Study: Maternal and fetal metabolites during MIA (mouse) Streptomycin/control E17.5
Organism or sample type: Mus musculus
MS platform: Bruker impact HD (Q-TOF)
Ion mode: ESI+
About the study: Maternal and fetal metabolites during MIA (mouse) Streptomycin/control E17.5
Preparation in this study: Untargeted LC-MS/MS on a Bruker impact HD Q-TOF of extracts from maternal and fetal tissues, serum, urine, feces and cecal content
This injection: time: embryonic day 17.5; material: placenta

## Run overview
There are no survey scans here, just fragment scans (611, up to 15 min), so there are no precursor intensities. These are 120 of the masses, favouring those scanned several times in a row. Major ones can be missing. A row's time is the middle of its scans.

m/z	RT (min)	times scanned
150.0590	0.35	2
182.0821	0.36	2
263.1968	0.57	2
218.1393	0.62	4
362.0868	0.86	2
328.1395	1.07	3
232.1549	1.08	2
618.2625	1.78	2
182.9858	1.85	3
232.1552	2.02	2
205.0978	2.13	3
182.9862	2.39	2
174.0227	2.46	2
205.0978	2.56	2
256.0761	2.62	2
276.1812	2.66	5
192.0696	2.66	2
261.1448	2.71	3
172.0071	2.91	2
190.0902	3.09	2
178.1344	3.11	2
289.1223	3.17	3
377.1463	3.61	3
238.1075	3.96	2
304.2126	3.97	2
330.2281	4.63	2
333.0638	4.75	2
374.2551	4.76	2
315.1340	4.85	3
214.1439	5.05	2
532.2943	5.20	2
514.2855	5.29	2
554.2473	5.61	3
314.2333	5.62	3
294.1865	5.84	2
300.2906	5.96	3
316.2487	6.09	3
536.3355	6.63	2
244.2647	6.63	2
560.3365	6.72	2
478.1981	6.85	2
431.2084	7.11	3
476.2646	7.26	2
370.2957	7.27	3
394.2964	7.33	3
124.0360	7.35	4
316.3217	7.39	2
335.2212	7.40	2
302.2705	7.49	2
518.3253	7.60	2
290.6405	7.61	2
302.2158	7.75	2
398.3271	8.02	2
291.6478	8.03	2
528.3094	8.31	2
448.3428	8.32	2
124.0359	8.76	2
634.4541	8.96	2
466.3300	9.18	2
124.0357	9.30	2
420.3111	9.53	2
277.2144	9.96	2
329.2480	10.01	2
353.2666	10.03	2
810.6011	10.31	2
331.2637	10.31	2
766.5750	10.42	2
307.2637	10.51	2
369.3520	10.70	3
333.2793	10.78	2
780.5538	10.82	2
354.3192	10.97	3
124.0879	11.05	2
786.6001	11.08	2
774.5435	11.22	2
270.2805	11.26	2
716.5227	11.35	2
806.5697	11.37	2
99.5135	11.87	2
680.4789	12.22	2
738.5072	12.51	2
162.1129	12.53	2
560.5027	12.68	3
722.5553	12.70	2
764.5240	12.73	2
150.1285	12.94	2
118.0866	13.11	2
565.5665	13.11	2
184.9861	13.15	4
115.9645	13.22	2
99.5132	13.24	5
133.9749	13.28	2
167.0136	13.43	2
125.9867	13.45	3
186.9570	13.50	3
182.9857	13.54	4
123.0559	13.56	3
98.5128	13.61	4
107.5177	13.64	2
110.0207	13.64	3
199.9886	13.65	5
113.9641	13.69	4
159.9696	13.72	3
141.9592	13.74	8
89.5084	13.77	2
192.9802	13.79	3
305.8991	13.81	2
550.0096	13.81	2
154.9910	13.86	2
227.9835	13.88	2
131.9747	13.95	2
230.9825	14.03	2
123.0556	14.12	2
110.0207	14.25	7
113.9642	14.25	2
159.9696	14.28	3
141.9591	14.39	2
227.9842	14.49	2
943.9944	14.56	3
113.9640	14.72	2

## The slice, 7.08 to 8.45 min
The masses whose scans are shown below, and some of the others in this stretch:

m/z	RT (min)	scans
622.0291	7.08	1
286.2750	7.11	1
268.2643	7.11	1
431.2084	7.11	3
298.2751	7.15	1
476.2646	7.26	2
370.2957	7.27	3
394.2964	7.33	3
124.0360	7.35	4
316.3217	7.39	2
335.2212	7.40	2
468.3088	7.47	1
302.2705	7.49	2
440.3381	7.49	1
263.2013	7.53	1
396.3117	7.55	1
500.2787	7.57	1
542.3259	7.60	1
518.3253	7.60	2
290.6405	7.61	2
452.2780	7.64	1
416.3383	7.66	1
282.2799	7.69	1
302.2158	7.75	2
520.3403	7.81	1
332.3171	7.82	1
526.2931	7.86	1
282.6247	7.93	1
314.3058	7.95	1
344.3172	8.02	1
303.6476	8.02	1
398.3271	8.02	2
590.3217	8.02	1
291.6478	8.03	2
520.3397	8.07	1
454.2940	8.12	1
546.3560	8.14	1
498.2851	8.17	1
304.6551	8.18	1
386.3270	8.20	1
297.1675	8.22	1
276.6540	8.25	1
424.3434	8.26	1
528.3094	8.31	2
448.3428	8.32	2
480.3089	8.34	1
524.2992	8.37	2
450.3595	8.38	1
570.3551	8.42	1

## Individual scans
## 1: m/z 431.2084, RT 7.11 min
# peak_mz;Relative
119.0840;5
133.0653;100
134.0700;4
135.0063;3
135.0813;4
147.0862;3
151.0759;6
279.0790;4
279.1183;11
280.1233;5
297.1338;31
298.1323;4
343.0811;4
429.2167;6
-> Best ion formula, uncertain: C24H31O7+. This scan alone may not settle the call. (p = 0.81).
Annotated peaks: 297.1338 C15H21O6+; 151.0759 C9H11O2+; 133.0653 C9H9O+

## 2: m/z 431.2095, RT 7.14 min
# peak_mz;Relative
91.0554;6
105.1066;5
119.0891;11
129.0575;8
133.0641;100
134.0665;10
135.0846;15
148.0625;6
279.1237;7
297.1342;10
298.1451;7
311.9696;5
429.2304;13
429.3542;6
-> Best ion formula, uncertain: C24H31O7+. This scan alone may not settle the call.

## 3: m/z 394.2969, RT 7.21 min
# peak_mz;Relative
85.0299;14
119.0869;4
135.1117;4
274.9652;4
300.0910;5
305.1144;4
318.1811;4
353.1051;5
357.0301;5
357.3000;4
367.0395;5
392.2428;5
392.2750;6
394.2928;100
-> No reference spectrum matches. Formula: undetermined. Small ions: 119.0869 C9H11+.

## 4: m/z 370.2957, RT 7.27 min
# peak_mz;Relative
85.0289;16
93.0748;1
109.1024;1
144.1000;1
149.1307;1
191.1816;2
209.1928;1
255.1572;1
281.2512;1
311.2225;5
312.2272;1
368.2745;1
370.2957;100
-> Best ion formula, uncertain: C21H40NO4+. This scan alone may not settle the call. (p = 0.78).
Annotated peaks: 370.2957 precursor; 311.2225 C18H31O4+ (loss of C3H9N); 85.0289 C4H5O2+

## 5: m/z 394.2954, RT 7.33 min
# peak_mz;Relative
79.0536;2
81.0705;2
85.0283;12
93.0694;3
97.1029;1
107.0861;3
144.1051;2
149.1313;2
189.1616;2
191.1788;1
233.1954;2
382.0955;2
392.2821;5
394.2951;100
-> Best ion formula, uncertain: C23H40NO4+. (p = 0.89).
Annotated peaks: 394.2951 precursor; 107.0861 C8H11+; 93.0694 C7H9+; 85.0283 C4H5O2+; 81.0705 C6H9+; 79.0536 C6H7+

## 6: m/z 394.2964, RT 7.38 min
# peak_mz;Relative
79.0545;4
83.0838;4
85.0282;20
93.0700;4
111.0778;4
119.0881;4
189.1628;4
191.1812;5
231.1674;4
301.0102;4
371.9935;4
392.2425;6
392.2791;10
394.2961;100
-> Best ion formula, uncertain: C23H40NO4+.

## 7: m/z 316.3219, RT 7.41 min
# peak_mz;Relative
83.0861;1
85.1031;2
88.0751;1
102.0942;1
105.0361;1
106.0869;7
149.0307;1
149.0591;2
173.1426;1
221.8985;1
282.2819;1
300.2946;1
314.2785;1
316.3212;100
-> Ion C19H42NO2+, likely [M+H]+ of C19H41NO2; structure open. This scan alone may not settle the call. (p = 0.86).
Annotated peaks: 316.3212 precursor; 282.2819 C18H36NO+; 106.0869 C4H12NO2+; 83.0861 C6H11+
Possible structures (probability): 2-[2-hydroxyethyl(pentadecyl)amino]ethanol, CCCCCCCCCCCCCCCN(CCO)CCO as [M+H]+: 32%; FA 19:0, CCCCCCCCCCCCCCCCCCC(=O)O as [M+NH4]+: 9%; Methyl stearate, CCCCCCCCCCCCCCCCCC(=O)OC as [M+NH4]+: 6%; other: 53%

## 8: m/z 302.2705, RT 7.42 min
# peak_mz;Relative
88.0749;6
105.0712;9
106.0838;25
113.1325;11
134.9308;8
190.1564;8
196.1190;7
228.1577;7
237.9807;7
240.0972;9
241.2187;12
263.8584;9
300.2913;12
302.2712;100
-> Best ion formula, uncertain: C17H36NO3+. This scan alone may not settle the call.

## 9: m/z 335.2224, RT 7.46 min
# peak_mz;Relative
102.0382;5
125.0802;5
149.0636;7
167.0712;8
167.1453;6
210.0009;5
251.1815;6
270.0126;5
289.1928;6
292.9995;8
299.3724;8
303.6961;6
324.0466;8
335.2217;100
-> Best ion formula, uncertain: C20H31O4+.

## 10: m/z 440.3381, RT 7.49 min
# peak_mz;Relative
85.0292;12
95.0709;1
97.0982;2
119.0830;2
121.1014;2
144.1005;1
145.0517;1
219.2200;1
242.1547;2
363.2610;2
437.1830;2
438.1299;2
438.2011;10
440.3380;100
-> Best ion formula, uncertain: C25H46NO5+.

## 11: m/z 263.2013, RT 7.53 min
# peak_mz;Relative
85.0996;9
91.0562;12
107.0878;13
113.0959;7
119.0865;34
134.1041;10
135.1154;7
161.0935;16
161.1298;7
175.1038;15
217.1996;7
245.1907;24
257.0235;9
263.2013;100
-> Composition C17H27O2+; not identified further.

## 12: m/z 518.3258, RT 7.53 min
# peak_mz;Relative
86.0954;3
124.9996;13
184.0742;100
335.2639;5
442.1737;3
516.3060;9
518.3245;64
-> Likely the lipid LPC 18:3 (C26H48NO7P, [M+H]+). (p = 0.79).
Annotated peaks: 518.3245 precursor; 184.0742 C5H15NO4P+; 124.9996 C2H6O4P+

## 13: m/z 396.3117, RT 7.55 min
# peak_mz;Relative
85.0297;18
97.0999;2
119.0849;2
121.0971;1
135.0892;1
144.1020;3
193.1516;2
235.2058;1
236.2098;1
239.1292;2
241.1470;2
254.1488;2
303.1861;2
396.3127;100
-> Best ion formula, uncertain: C23H42NO4+. (p = 0.79).
Annotated peaks: 396.3127 precursor; 239.1292 C13H19O4+; 235.2058 C16H27O+; 144.1020 C7H14NO2+; 85.0297 C4H5O2+

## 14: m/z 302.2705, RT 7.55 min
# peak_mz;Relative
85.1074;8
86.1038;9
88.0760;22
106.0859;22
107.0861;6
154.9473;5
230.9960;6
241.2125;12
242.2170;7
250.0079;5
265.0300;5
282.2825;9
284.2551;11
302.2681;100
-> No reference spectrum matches. Formula: undetermined. Small ions: 106.0859 C4H12NO2+, 88.0760 C4H10NO+.

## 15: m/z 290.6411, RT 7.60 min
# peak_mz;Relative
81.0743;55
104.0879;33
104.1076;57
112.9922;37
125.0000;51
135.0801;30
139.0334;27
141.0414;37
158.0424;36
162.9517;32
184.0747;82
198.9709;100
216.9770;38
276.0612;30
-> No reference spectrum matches. Formula: undetermined.

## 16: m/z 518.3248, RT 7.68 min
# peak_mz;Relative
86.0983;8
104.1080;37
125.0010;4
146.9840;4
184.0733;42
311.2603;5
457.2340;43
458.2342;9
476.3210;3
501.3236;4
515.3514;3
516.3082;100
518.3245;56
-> Ion C26H49NO7P+, likely [M+H]+ of C26H48NO7P; structure open.

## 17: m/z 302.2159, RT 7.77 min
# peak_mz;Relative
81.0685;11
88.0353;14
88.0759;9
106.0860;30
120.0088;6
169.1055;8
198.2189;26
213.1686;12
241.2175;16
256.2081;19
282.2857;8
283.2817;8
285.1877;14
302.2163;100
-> Best ion formula, uncertain: C16H32NO2S+. This scan alone may not settle the call.

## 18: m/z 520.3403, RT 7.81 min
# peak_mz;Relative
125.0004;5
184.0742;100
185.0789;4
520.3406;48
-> Likely the lipid LPC 18:2 (C26H50NO7P, [M+H]+). (p = 0.84).
Annotated peaks: 520.3406 precursor; 184.0742 C5H15NO4P+; 125.0004 C2H6O4P+

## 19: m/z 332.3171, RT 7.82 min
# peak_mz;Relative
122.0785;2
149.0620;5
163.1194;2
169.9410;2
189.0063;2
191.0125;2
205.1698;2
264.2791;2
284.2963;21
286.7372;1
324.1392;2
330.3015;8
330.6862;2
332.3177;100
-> Best ion formula, uncertain: C19H42NO3+. (p = 0.88).
Annotated peaks: 332.3177 precursor; 284.2963 C18H38NO+ (loss of CH4O2)

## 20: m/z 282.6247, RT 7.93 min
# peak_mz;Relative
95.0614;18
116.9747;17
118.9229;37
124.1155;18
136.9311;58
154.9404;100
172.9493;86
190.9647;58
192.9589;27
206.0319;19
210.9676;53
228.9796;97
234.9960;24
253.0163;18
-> Likely inorganic or metal-containing ion. (p = 0.80)

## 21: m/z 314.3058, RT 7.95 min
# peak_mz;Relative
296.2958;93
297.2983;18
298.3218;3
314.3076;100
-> Ion C19H40NO2+, likely [M+H]+ of C19H39NO2; structure open. This scan alone may not settle the call. (p = 0.74).
Annotated peaks: 314.3076 precursor; 296.2958 C19H38NO+ (loss of H2O)

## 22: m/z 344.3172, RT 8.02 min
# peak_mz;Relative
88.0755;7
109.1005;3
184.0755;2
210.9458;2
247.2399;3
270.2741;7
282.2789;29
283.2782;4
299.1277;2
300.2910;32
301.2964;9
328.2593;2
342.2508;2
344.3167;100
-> Best ion formula, uncertain: C20H42NO3+. This scan alone may not settle the call. (p = 0.90).
Annotated peaks: 344.3167 precursor; 300.2910 C18H38NO2+ (loss of C2H4O); 282.2789 C18H36NO+ (loss of C2H6O2); 88.0755 C4H10NO+

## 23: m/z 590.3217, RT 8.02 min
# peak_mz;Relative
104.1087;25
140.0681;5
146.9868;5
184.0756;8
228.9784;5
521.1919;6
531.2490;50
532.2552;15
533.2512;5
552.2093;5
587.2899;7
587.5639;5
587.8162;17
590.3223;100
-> Likely the lipid LPC 22:6 (C30H50NO7P, [M+Na]+).

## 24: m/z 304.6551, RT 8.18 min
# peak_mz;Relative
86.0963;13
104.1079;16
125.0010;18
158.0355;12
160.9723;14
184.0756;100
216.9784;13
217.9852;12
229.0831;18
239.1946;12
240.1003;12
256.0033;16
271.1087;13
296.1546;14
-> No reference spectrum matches. Formula: undetermined. Small ions: 104.1079 C5H14NO+, 86.0963 C5H12N+. Often a marker: 104.1079 (choline); isomers are possible.

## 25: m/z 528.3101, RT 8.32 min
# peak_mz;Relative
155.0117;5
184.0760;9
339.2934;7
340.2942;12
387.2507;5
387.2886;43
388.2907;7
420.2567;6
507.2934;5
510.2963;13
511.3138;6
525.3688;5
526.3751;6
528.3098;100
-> Best ion formula, uncertain: C27H47NO7P+.

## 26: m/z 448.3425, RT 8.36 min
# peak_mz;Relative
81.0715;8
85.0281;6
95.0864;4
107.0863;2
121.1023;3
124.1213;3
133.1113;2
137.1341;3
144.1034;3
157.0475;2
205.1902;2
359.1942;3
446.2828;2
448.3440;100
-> Best ion formula, uncertain: C27H46NO4+.

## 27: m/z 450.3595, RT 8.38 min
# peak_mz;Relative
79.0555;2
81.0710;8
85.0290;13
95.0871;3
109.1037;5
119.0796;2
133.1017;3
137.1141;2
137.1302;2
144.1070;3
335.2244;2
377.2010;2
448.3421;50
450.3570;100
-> Best ion formula, uncertain: C27H48NO4+.

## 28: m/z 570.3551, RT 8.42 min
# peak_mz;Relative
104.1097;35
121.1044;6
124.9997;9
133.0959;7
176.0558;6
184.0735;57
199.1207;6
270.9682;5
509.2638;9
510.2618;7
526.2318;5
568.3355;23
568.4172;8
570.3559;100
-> Likely the lipid LPC 22:5 (C30H52NO7P, [M+H]+).

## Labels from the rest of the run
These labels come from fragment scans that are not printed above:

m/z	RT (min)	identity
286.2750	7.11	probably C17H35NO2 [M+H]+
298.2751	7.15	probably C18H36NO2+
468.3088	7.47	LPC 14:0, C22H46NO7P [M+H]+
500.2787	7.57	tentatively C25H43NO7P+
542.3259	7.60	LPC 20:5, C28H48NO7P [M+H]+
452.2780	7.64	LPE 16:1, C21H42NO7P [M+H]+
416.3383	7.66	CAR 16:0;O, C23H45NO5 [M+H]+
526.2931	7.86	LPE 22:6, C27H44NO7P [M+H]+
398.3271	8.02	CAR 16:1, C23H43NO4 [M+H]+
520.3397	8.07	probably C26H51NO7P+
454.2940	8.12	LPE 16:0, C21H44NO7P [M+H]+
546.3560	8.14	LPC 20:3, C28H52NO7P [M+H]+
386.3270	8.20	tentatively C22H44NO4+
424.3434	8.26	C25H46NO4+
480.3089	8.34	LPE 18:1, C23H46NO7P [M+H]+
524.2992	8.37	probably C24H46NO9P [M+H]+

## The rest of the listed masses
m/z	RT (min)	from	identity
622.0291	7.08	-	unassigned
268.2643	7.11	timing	probably [M+H-H2O]+ of the molecule that gives 286.2750 (C17H35NO2)
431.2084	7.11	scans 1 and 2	tentatively C24H31O7+
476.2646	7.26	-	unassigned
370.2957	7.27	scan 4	tentatively C21H40NO4+
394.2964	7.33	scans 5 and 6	tentatively C23H40NO4+
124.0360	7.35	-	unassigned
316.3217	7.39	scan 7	probably C19H41NO2 [M+H]+
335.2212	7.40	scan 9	tentatively C20H31O4+
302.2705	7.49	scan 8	tentatively C17H36NO3+
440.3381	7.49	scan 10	tentatively C25H46NO5+
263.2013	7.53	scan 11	probably C17H27O2+
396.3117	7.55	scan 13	tentatively C23H42NO4+
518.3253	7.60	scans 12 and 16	likely LPC 18:3, C26H48NO7P [M+H]+
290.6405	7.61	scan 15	unassigned
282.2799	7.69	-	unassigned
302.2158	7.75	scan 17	tentatively C16H32NO2S+
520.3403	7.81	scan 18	likely LPC 18:2, C26H50NO7P [M+H]+
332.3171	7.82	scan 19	tentatively C19H42NO3+
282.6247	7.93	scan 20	probably an inorganic or metal-containing ion
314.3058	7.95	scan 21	probably C19H39NO2 [M+H]+
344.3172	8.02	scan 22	tentatively C20H42NO3+
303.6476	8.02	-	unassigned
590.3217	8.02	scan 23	likely LPC 22:6, C30H50NO7P [M+Na]+
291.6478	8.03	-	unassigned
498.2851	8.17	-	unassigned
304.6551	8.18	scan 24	unassigned
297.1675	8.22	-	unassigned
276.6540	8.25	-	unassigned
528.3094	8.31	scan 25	tentatively C27H47NO7P+
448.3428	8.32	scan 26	tentatively C27H46NO4+
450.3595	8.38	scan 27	tentatively C27H48NO4+
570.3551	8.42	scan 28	likely LPC 22:5, C30H52NO7P [M+H]+

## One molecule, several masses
- At 7.11 min, 2 masses probably come from one molecule, C17H35NO2: 286.2750 [M+H]+ and 268.2643 [M+H-H2O]+.